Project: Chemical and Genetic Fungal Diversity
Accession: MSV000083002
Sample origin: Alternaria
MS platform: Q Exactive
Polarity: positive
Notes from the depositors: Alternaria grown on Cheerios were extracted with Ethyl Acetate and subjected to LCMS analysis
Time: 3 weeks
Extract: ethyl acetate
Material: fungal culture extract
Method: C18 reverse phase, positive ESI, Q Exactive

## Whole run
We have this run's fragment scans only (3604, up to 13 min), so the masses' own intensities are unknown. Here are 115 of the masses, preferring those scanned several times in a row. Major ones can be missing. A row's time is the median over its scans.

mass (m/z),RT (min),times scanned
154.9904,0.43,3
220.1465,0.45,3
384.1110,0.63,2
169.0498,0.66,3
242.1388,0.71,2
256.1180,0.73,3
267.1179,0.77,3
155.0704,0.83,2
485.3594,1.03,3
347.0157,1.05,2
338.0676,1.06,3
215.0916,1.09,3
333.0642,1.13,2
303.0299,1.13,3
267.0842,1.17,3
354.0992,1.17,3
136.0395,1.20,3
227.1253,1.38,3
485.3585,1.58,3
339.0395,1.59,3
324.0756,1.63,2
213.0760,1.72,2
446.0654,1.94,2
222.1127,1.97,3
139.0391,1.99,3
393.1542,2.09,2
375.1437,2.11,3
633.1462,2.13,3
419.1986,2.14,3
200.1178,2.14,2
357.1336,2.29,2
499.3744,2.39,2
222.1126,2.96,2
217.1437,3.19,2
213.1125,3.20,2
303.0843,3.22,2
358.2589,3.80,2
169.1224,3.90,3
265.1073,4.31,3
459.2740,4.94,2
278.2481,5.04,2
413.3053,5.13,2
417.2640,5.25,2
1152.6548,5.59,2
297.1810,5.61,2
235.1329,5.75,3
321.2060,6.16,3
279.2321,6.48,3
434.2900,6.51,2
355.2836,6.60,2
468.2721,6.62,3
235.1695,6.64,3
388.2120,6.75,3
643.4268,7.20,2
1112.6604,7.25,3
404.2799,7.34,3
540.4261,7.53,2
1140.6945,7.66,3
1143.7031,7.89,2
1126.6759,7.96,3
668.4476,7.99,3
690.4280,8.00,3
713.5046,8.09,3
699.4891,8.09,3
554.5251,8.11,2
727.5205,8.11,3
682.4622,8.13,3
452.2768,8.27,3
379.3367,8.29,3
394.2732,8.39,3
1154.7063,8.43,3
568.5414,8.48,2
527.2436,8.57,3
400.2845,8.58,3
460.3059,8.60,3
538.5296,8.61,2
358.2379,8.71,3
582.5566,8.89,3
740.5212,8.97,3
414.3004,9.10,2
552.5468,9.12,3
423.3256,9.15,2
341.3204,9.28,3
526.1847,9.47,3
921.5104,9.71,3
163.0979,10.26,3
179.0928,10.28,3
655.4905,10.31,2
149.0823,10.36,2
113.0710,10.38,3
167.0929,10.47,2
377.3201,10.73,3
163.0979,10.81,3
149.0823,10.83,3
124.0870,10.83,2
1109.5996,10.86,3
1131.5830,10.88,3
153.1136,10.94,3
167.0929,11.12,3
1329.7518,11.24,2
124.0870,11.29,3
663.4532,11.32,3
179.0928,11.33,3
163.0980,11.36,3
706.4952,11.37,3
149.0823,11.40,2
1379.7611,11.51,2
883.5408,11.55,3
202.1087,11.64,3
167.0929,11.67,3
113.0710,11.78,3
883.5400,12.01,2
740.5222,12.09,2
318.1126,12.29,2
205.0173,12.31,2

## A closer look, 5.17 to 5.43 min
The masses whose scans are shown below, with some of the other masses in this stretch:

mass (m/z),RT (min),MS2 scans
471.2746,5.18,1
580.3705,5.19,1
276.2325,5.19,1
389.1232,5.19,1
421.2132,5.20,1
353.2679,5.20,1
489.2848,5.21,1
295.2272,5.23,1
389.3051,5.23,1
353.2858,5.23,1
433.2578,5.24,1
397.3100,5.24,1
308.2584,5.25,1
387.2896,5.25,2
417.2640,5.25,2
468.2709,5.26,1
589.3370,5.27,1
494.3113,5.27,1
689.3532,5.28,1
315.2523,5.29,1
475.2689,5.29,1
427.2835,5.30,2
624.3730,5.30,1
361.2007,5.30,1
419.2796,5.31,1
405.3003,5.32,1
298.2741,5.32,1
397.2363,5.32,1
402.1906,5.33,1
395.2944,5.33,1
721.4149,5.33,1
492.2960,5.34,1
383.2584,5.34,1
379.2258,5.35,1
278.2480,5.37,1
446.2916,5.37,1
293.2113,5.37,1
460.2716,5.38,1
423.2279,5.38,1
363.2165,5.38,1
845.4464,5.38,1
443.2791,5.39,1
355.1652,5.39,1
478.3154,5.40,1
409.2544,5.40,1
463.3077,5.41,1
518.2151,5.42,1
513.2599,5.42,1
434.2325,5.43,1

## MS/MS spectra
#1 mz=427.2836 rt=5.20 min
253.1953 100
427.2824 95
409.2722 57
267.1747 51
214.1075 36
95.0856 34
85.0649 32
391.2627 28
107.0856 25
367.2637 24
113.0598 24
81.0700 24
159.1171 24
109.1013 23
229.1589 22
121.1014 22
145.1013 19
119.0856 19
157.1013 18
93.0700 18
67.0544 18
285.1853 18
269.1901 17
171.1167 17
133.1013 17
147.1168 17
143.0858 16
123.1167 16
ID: Ion formula C27H39O4+; adduct and structure open. This scan alone may not settle the call.
Fragment ions:
- 427.2824 C27H39O4+ precursor
- 409.2722 C27H37O3+ (H2O lost)
- 391.2627 C27H35O2+ (2 H2O lost)
- 367.2637 C25H35O2+ (C2H4O2 lost)
- 285.1853 C19H25O2+
- 269.1901 C19H25O+
- 267.1747 C19H23O+
- 253.1953 C19H25+
- 229.1589 C16H21O+
- 171.1167 C13H15+
- 159.1171 C12H15+
- 157.1013 C12H13+
- 147.1168 C11H15+
- 145.1013 C11H13+
- 143.0858 C11H11+
- 133.1013 C10H13+
- 123.1167 C9H15+
- 119.0856 C9H11+
- 113.0598 C6H9O2+
- 109.1013 C8H13+
- 107.0856 C8H11+
- 95.0856 C7H11+
- 93.0700 C7H9+
- 85.0649 C5H9O+
- 81.0700 C6H9+
- 67.0544 C5H7+

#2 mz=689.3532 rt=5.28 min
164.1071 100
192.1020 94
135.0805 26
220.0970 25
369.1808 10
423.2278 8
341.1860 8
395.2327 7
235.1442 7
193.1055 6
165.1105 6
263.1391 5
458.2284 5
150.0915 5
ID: Fragments with one fitting formula: 164.1071 C10H14NO+, 135.0805 C9H11O+.

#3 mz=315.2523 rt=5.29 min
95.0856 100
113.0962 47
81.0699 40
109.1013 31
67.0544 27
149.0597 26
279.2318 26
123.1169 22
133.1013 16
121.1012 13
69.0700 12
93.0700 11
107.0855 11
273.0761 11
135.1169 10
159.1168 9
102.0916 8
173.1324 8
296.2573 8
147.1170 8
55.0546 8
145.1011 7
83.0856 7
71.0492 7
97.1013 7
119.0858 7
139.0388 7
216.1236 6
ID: Likely formula C18H34O4 ([M+H]+, ion C18H35O4+). Class: Fatty Acyls.
Fragment ions:
- 279.2318 C18H31O2+ (2 H2O lost)
- 173.1324 C13H17+
- 159.1168 C12H15+
- 147.1170 C11H15+
- 145.1011 C11H13+
- 135.1169 C10H15+
- 133.1013 C10H13+
- 123.1169 C9H15+
- 119.0858 C9H11+
- 113.0962 C7H13O+
- 109.1013 C8H13+
- 107.0855 C8H11+
- 97.1013 C7H13+
- 95.0856 C7H11+
- 93.0700 C7H9+
- 83.0856 C6H11+
- 81.0699 C6H9+
- 71.0492 C4H7O+
- 69.0700 C5H9+
- 67.0544 C5H7+
- 55.0546 C4H7+

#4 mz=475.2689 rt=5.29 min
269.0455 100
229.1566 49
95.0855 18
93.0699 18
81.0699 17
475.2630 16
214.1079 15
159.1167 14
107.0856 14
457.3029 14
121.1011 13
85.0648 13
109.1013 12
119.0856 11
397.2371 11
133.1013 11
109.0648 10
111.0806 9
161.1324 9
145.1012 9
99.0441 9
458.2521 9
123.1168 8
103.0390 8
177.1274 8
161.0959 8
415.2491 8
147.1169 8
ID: Ion formula C27H39O7+; adduct and structure open. This scan alone may not settle the call.

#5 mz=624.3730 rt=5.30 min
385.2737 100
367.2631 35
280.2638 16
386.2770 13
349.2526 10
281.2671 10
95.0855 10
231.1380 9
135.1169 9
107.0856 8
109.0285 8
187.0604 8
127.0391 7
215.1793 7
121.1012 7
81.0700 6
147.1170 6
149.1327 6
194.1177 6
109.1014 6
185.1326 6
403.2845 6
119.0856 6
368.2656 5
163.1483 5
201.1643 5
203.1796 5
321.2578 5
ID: Fragments with one fitting formula: 163.1483 C12H19+, 149.1327 C11H17+, 147.1170 C11H15+, 135.1169 C10H15+, 127.0391 C6H7O3+, 119.0856 C9H11+, 109.1014 C8H13+, 109.0285 C6H5O2+, 107.0856 C8H11+, 95.0855 C7H11+, 81.0700 C6H9+.

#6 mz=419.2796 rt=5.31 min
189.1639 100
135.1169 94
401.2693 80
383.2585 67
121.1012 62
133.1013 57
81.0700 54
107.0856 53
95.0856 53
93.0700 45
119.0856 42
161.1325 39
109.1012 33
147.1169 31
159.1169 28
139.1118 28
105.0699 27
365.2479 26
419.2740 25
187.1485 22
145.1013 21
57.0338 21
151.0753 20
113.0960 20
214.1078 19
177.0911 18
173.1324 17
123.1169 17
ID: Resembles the [M+H-H2O]+ spectrum of terpestacin (CC1=CCC2(C)C(=O)C(O)=C(C(C)CO)C2CC=C(C)C(O)CCC(C)=CCC1, m/z 385.2737); the precursor differs by +H2O2. That gives C25H39O5+. The formula is firmer than the structure.
Fragment ions:
- 401.2693 C25H37O4+ (H2O lost)
- 383.2585 C25H35O3+ (2 H2O lost)
- 189.1639 C14H21+
- 187.1485 C14H19+
- 173.1324 C13H17+
- 161.1325 C12H17+
- 159.1169 C12H15+
- 151.0753 C9H11O2+
- 147.1169 C11H15+
- 145.1013 C11H13+
- 135.1169 C10H15+
- 133.1013 C10H13+
- 123.1169 C9H15+
- 119.0856 C9H11+
- 109.1012 C8H13+
- 107.0856 C8H11+
- 105.0699 C8H9+
- 95.0856 C7H11+
- 93.0700 C7H9+
- 81.0700 C6H9+

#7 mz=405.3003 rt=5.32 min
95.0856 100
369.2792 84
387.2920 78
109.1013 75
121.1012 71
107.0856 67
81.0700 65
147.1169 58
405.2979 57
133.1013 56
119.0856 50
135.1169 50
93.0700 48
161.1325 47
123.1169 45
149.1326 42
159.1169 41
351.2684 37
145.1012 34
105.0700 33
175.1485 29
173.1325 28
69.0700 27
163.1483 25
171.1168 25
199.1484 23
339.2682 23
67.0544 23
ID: Ion formula C25H41O4+; adduct and structure open.
Fragment ions:
- 405.2979 C25H41O4+ precursor
- 369.2792 C25H37O2+ (2 H2O lost)
- 351.2684 C25H35O+ (3 H2O lost)
- 339.2682 C24H35O+
- 199.1484 C15H19+
- 175.1485 C13H19+
- 173.1325 C13H17+
- 171.1168 C13H15+
- 163.1483 C12H19+
- 161.1325 C12H17+
- 159.1169 C12H15+
- 149.1326 C11H17+
- 147.1169 C11H15+
- 145.1012 C11H13+
- 135.1169 C10H15+
- 133.1013 C10H13+
- 123.1169 C9H15+
- 119.0856 C9H11+
- 109.1013 C8H13+
- 107.0856 C8H11+
- 105.0700 C8H9+
- 95.0856 C7H11+
- 93.0700 C7H9+
- 81.0700 C6H9+
- 69.0700 C5H9+
- 67.0544 C5H7+

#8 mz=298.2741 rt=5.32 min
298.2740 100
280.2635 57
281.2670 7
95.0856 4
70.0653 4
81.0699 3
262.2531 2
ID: A weak lead: SPB 18:2;O2, C18H35NO2, [M+H]+.
Fragment ions:
- 298.2740 C18H36NO2+ precursor
- 280.2635 C18H34NO+ (H2O lost)
- 262.2531 C18H32N+ (2 H2O lost)
- 95.0856 C7H11+
- 81.0699 C6H9+
- 70.0653 C4H8N+

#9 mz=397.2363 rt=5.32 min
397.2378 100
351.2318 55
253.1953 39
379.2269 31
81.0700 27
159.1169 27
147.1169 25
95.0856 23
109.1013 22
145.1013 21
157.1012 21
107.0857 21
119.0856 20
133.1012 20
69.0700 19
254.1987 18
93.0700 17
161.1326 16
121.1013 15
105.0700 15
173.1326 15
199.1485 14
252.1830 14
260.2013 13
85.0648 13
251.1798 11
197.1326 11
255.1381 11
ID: Tentative composition C25H33O4+.
Fragment ions:
- 397.2378 C25H33O4+ precursor
- 379.2269 C25H31O3+ (H2O lost)
- 351.2318 C24H31O2+ (CH2O2 lost)
- 255.1381 C17H19O2+
- 253.1953 C19H25+
- 251.1798 C19H23+
- 199.1485 C15H19+
- 197.1326 C15H17+
- 173.1326 C13H17+
- 161.1326 C12H17+
- 159.1169 C12H15+
- 157.1012 C12H13+
- 147.1169 C11H15+
- 145.1013 C11H13+
- 133.1012 C10H13+
- 119.0856 C9H11+
- 109.1013 C8H13+
- 107.0857 C8H11+
- 105.0700 C8H9+
- 95.0856 C7H11+
- 93.0700 C7H9+
- 85.0648 C5H9O+
- 81.0700 C6H9+
- 69.0700 C5H9+

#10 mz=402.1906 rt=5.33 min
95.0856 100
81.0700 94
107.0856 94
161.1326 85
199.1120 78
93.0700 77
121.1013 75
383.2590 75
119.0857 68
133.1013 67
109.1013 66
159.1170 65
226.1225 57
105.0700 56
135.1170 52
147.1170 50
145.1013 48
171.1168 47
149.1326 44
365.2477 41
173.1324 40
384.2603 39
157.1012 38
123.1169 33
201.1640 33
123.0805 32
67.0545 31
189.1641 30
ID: Tentative composition C22H28NO6+. This scan alone may not settle the call.
Fragment ions:
- 226.1225 C15H16NO+
- 201.1640 C15H21+
- 199.1120 C14H15O+
- 189.1641 C14H21+
- 173.1324 C13H17+
- 171.1168 C13H15+
- 161.1326 C12H17+
- 159.1170 C12H15+
- 157.1012 C12H13+
- 149.1326 C11H17+
- 147.1170 C11H15+
- 145.1013 C11H13+
- 135.1170 C10H15+
- 133.1013 C10H13+
- 123.1169 C9H15+
- 123.0805 C8H11O+
- 119.0857 C9H11+
- 109.1013 C8H13+
- 107.0856 C8H11+
- 105.0700 C8H9+
- 95.0856 C7H11+
- 93.0700 C7H9+
- 81.0700 C6H9+
- 67.0545 C5H7+
Candidates for C22H27NO6 [M+H]+, with the chance of each:
- Lucilactaene, CC=C(C=C(C)C=CC=CC=C(C)C(=O)C1C(O)=NC2(O)CCOC12)C(=O)OC: 0.20
- CC=C(C=C(C)C=CC=CC=C(C)C(=O)C12OC1C(CCO)NC2=O)C(=O)OC: 0.09
- not listed: 0.71

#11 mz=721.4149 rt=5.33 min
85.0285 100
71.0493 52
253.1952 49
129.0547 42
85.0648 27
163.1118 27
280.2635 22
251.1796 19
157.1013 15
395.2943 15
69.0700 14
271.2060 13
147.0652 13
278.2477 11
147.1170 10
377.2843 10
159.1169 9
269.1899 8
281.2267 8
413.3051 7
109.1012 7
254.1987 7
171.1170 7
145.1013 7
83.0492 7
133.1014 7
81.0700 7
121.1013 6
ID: Tentative composition C39H61O12+. Class: Steroids and steroid derivatives.
Fragment ions:
- 413.3051 C27H41O3+
- 395.2943 C27H39O2+
- 377.2843 C27H37O+
- 281.2267 C21H29+
- 271.2060 C19H27O+
- 269.1899 C19H25O+
- 253.1952 C19H25+
- 251.1796 C19H23+
- 171.1170 C13H15+
- 163.1118 C11H15O+
- 159.1169 C12H15+
- 157.1013 C12H13+
- 147.1170 C11H15+
- 147.0652 C6H11O4+
- 145.1013 C11H13+
- 133.1014 C10H13+
- 129.0547 C6H9O3+
- 109.1012 C8H13+
- 85.0648 C5H9O+
- 85.0285 C4H5O2+
- 83.0492 C5H7O+
- 81.0700 C6H9+
- 71.0493 C4H7O+
- 69.0700 C5H9+

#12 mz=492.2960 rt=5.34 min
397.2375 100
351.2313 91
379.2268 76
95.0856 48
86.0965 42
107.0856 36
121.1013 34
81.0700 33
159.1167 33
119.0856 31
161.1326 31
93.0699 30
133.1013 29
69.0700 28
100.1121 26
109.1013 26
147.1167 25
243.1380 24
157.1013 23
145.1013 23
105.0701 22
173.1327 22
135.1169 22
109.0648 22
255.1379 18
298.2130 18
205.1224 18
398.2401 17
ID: Ion formula C27H42NO7+; adduct and structure open.
Fragment ions:
- 397.2375 C25H33O4+
- 379.2268 C25H31O3+
- 351.2313 C24H31O2+
- 255.1379 C17H19O2+
- 243.1380 C16H19O2+
- 205.1224 C13H17O2+
- 173.1327 C13H17+
- 161.1326 C12H17+
- 159.1167 C12H15+
- 157.1013 C12H13+
- 147.1167 C11H15+
- 145.1013 C11H13+
- 135.1169 C10H15+
- 133.1013 C10H13+
- 119.0856 C9H11+
- 109.1013 C8H13+
- 109.0648 C7H9O+
- 107.0856 C8H11+
- 105.0701 C8H9+
- 95.0856 C7H11+
- 93.0699 C7H9+
- 81.0700 C6H9+
- 69.0700 C5H9+

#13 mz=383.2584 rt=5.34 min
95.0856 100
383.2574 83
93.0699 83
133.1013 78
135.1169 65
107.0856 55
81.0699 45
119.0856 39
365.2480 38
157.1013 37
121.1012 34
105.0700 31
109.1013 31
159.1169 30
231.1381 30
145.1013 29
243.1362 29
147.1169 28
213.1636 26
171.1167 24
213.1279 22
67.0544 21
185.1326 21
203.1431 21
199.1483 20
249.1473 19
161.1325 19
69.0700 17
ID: Level 3: related to the [M+H-H2O]+ ion of terpestacin, CC1=CCC2(C)C(=O)C(O)=C(C(C)CO)C2CC=C(C)C(O)CCC(C)=CCC1, with -H2 (-2.0157 Da). Ion formula C25H35O3+. The formula is firmer than the structure.
Fragment ions:
- 383.2574 C25H35O3+ precursor
- 365.2480 C25H33O2+ (H2O lost)
- 231.1381 C15H19O2+
- 213.1636 C16H21+
- 213.1279 C15H17O+
- 203.1431 C14H19O+
- 199.1483 C15H19+
- 185.1326 C14H17+
- 171.1167 C13H15+
- 161.1325 C12H17+
- 159.1169 C12H15+
- 157.1013 C12H13+
- 147.1169 C11H15+
- 145.1013 C11H13+
- 135.1169 C10H15+
- 133.1013 C10H13+
- 119.0856 C9H11+
- 109.1013 C8H13+
- 107.0856 C8H11+
- 105.0700 C8H9+
- 95.0856 C7H11+
- 93.0699 C7H9+
- 81.0699 C6H9+

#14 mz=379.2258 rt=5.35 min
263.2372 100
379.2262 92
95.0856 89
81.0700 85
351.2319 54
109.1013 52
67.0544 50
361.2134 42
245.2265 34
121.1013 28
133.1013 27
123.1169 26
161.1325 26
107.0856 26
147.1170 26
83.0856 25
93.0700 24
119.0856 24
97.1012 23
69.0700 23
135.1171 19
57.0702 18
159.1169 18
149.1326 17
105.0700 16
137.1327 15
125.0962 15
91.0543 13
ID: Tentative composition C25H31O3+. This scan alone may not settle the call.
Fragment ions:
- 379.2262 C25H31O3+ precursor
- 351.2319 C24H31O2+ (CO lost)
- 161.1325 C12H17+
- 159.1169 C12H15+
- 149.1326 C11H17+
- 147.1170 C11H15+
- 137.1327 C10H17+
- 135.1171 C10H15+
- 133.1013 C10H13+
- 125.0962 C8H13O+
- 123.1169 C9H15+
- 119.0856 C9H11+
- 109.1013 C8H13+
- 107.0856 C8H11+
- 105.0700 C8H9+
- 97.1012 C7H13+
- 95.0856 C7H11+
- 93.0700 C7H9+
- 91.0543 C7H7+
- 83.0856 C6H11+
- 81.0700 C6H9+
- 69.0700 C5H9+
- 67.0544 C5H7+
- 57.0702 C4H9+
Candidates for C25H32O4 [M+H-H2O]+, with the chance of each:
- Melengestrol acetate, C=C1CC2C3C=C(C)C4=CC(=O)CCC4(C)C3CCC2(C)C1(OC(C)=O)C(C)=O: 0.19
- not listed: 0.81

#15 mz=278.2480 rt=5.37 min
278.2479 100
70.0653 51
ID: Likely formula C18H31NO ([M+H]+, ion C18H32NO+).
Fragment ions:
- 278.2479 C18H32NO+ precursor
- 70.0653 C4H8N+

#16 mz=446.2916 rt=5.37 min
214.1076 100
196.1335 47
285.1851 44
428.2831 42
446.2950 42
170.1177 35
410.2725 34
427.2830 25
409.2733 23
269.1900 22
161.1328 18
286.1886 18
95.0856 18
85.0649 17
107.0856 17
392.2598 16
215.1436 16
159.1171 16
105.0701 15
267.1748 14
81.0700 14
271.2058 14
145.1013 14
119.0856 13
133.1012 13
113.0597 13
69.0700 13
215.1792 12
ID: Likely formula C26H39NO5 ([M+H]+, ion C26H40NO5+).
Fragment ions:
- 446.2950 C26H40NO5+ precursor
- 392.2598 C26H34NO2+ (3 H2O lost)
- 285.1851 C19H25O2+
- 271.2058 C19H27O+
- 269.1900 C19H25O+
- 267.1748 C19H23O+
- 215.1792 C16H23+
- 215.1436 C15H19O+
- 214.1076 C10H16NO4+
- 196.1335 C11H18NO2+
- 170.1177 C9H16NO2+
- 161.1328 C12H17+
- 159.1171 C12H15+
- 145.1013 C11H13+
- 133.1012 C10H13+
- 119.0856 C9H11+
- 113.0597 C6H9O2+
- 107.0856 C8H11+
- 105.0701 C8H9+
- 95.0856 C7H11+
- 85.0649 C5H9O+
- 81.0700 C6H9+
- 69.0700 C5H9+

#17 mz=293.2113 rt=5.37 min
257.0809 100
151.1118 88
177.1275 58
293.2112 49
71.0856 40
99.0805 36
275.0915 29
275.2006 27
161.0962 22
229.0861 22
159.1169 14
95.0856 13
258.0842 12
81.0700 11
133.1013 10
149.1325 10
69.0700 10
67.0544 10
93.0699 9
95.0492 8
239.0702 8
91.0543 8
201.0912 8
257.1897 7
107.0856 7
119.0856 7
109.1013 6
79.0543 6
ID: Ion formula C18H29O3+; adduct and structure open.
Fragment ions:
- 293.2112 C18H29O3+ precursor
- 275.2006 C18H27O2+ (H2O lost)
- 257.1897 C18H25O+ (2 H2O lost)
- 177.1275 C12H17O+
- 161.0962 C11H13O+
- 159.1169 C12H15+
- 151.1118 C10H15O+
- 149.1325 C11H17+
- 133.1013 C10H13+
- 119.0856 C9H11+
- 109.1013 C8H13+
- 107.0856 C8H11+
- 99.0805 C6H11O+
- 95.0856 C7H11+
- 95.0492 C6H7O+
- 93.0699 C7H9+
- 91.0543 C7H7+
- 81.0700 C6H9+
- 79.0543 C6H7+
- 71.0856 C5H11+
- 69.0700 C5H9+
- 67.0544 C5H7+

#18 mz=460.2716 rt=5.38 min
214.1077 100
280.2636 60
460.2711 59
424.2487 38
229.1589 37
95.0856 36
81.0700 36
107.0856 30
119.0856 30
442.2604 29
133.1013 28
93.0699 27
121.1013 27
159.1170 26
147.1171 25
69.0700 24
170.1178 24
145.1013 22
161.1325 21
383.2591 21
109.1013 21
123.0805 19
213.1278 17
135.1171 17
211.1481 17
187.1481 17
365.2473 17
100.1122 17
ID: Tentative composition C26H38NO6+. This scan alone may not settle the call.
Fragment ions:
- 460.2711 C26H38NO6+ precursor
- 442.2604 C26H36NO5+ (H2O lost)
- 424.2487 C26H34NO4+ (2 H2O lost)
- 383.2591 C25H35O3+ (CH3NO3 lost)
- 365.2473 C25H33O2+ (CH5NO4 lost)
- 280.2636 C18H34NO+
- 229.1589 C16H21O+
- 214.1077 C10H16NO4+
- 213.1278 C15H17O+
- 211.1481 C16H19+
- 187.1481 C14H19+
- 170.1178 C9H16NO2+
- 161.1325 C12H17+
- 159.1170 C12H15+
- 147.1171 C11H15+
- 145.1013 C11H13+
- 135.1171 C10H15+
- 133.1013 C10H13+
- 123.0805 C8H11O+
- 119.0856 C9H11+
- 109.1013 C8H13+
- 107.0856 C8H11+
- 100.1122 C6H14N+
- 95.0856 C7H11+
- 93.0699 C7H9+
- 81.0700 C6H9+
- 69.0700 C5H9+

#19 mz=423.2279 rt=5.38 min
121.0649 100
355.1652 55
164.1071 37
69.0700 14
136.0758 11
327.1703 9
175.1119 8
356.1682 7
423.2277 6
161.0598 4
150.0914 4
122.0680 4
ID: [M+H]+ of C25H30N2O4; probably Alternarizine B, COc1ccc(CC2C(=O)NC(Cc3ccc(OCC=C(C)C)cc3)C(=O)N2C)cc1 or a near isomer. Class: Carboxylic acids and derivatives.
Fragment ions:
- 423.2277 C25H31N2O4+ precursor
- 355.1652 C20H23N2O4+ (C5H8 lost)
- 327.1703 C19H23N2O3+ (C6H8O lost)
- 175.1119 C12H15O+
- 164.1071 C10H14NO+
- 161.0598 C10H9O2+
- 150.0914 C9H12NO+
- 136.0758 C8H10NO+
- 121.0649 C8H9O+
- 69.0700 C5H9+

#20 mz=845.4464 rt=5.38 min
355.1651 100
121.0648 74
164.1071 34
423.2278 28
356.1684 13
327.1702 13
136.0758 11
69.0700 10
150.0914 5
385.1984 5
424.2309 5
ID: Elutes with scan 19, and together they fit one molecule, C25H30N2O4, as [M+H]+ there and [2M+H]+ here. From this scan alone: Fragments with one fitting formula: 164.1071 C10H14NO+, 150.0914 C9H12NO+, 136.0758 C8H10NO+, 121.0648 C8H9O+, 69.0700 C5H9+.

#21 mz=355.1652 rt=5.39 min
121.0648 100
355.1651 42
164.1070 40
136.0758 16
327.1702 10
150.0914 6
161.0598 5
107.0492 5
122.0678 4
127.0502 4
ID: Ion formula C20H23N2O4+; adduct and structure open. Class: Carboxylic acids and derivatives.
Fragment ions:
- 355.1651 C20H23N2O4+ precursor
- 327.1702 C19H23N2O3+ (CO lost)
- 164.1070 C10H14NO+
- 161.0598 C10H9O2+
- 150.0914 C9H12NO+
- 136.0758 C8H10NO+
- 127.0502 C5H7N2O2+
- 121.0648 C8H9O+
- 107.0492 C7H7O+

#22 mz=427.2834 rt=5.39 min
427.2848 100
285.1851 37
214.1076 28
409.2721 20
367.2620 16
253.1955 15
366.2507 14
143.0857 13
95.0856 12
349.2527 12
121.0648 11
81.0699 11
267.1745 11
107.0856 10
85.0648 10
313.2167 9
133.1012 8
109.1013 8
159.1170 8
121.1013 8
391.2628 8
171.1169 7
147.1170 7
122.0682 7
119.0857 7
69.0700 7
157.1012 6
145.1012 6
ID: Ion formula C27H39O4+; adduct and structure open. This scan alone may not settle the call.
Fragment ions:
- 427.2848 C27H39O4+ precursor
- 391.2628 C27H35O2+ (2 H2O lost)
- 367.2620 C25H35O2+ (C2H4O2 lost)
- 349.2527 C25H33O+ (C2H6O3 lost)
- 313.2167 C21H29O2+
- 285.1851 C19H25O2+
- 267.1745 C19H23O+
- 253.1955 C19H25+
- 171.1169 C13H15+
- 159.1170 C12H15+
- 157.1012 C12H13+
- 147.1170 C11H15+
- 145.1012 C11H13+
- 143.0857 C11H11+
- 133.1012 C10H13+
- 121.0648 C8H9O+
- 119.0857 C9H11+
- 109.1013 C8H13+
- 107.0856 C8H11+
- 95.0856 C7H11+
- 85.0648 C5H9O+
- 81.0699 C6H9+
- 69.0700 C5H9+

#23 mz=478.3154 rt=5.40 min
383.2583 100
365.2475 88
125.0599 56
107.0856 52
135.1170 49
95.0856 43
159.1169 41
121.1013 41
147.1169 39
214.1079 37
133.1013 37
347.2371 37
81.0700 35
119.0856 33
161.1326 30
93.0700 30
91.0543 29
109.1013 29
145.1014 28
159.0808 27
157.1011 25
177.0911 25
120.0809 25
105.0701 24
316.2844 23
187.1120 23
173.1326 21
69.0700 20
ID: Ion formula C27H44NO6+; adduct and structure open.
Fragment ions:
- 383.2583 C25H35O3+
- 365.2475 C25H33O2+
- 347.2371 C25H31O+
- 316.2844 C18H38NO3+
- 214.1079 C10H16NO4+
- 187.1120 C13H15O+
- 177.0911 C11H13O2+
- 173.1326 C13H17+
- 161.1326 C12H17+
- 159.1169 C12H15+
- 159.0808 C11H11O+
- 157.1011 C12H13+
- 147.1169 C11H15+
- 145.1014 C11H13+
- 135.1170 C10H15+
- 133.1013 C10H13+
- 125.0599 C7H9O2+
- 119.0856 C9H11+
- 109.1013 C8H13+
- 107.0856 C8H11+
- 105.0701 C8H9+
- 95.0856 C7H11+
- 93.0700 C7H9+
- 91.0543 C7H7+
- 81.0700 C6H9+
- 69.0700 C5H9+

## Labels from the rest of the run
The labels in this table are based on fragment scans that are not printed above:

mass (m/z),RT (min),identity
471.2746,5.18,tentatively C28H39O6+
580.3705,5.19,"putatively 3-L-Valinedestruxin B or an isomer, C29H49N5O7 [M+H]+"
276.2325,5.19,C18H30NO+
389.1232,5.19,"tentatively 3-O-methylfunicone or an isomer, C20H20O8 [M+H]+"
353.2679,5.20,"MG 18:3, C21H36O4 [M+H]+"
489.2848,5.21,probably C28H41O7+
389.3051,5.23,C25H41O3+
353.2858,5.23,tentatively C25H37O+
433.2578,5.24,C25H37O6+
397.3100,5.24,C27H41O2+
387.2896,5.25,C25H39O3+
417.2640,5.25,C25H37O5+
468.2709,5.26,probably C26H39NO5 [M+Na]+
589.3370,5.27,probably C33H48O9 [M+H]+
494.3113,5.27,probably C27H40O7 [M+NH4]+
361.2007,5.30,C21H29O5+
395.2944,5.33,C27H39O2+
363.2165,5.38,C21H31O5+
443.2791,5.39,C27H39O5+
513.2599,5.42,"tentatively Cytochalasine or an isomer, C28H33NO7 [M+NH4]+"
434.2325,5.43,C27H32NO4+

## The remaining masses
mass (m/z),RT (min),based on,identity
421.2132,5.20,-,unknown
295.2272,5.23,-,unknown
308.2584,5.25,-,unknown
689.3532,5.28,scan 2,unknown
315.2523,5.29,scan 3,probably C18H34O4 [M+H]+
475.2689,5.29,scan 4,probably C27H39O7+
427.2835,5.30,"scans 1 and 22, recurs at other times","probably C27H39O4+ (perhaps background, or a peak's tail)"
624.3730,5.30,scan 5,unknown
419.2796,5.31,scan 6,C25H39O5+
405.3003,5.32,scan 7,C25H41O4+
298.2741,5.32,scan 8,"tentatively SPB 18:2;O2, C18H35NO2 [M+H]+"
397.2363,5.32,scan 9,tentatively C25H33O4+
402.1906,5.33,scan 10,tentatively C22H28NO6+
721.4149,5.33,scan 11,tentatively C39H61O12+
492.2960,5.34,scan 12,C27H42NO7+
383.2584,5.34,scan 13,C25H35O3+
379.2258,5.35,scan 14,tentatively C25H31O3+
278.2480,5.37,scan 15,probably C18H31NO [M+H]+
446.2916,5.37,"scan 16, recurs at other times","probably C26H39NO5 [M+H]+ (perhaps background, or a peak's tail)"
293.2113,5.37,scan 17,C18H29O3+
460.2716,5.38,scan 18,tentatively C26H38NO6+
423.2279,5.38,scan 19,"likely Alternarizine B or an isomer, C25H30N2O4 [M+H]+"
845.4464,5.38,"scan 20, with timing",probably [2M+H]+ of the molecule that gives 423.2279 (likely Alternarizine B or an isomer)
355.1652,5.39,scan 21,C20H23N2O4+
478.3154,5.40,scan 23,C27H44NO6+
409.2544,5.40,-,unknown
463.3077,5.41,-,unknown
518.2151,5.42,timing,probably [M+Na]+ of the molecule that gives 513.2599 (tentatively Cytochalasine or an isomer)

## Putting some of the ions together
- At 5.38 min, 2 masses probably come from one molecule, likely Alternarizine B or an isomer (C25H30N2O4): 423.2279 [M+H]+ and 845.4464 [2M+H]+.
- At 5.42 min, 2 masses probably come from one molecule, tentatively Cytochalasine or an isomer (C28H33NO7): 513.2599 [M+NH4]+ and 518.2151 [M+Na]+.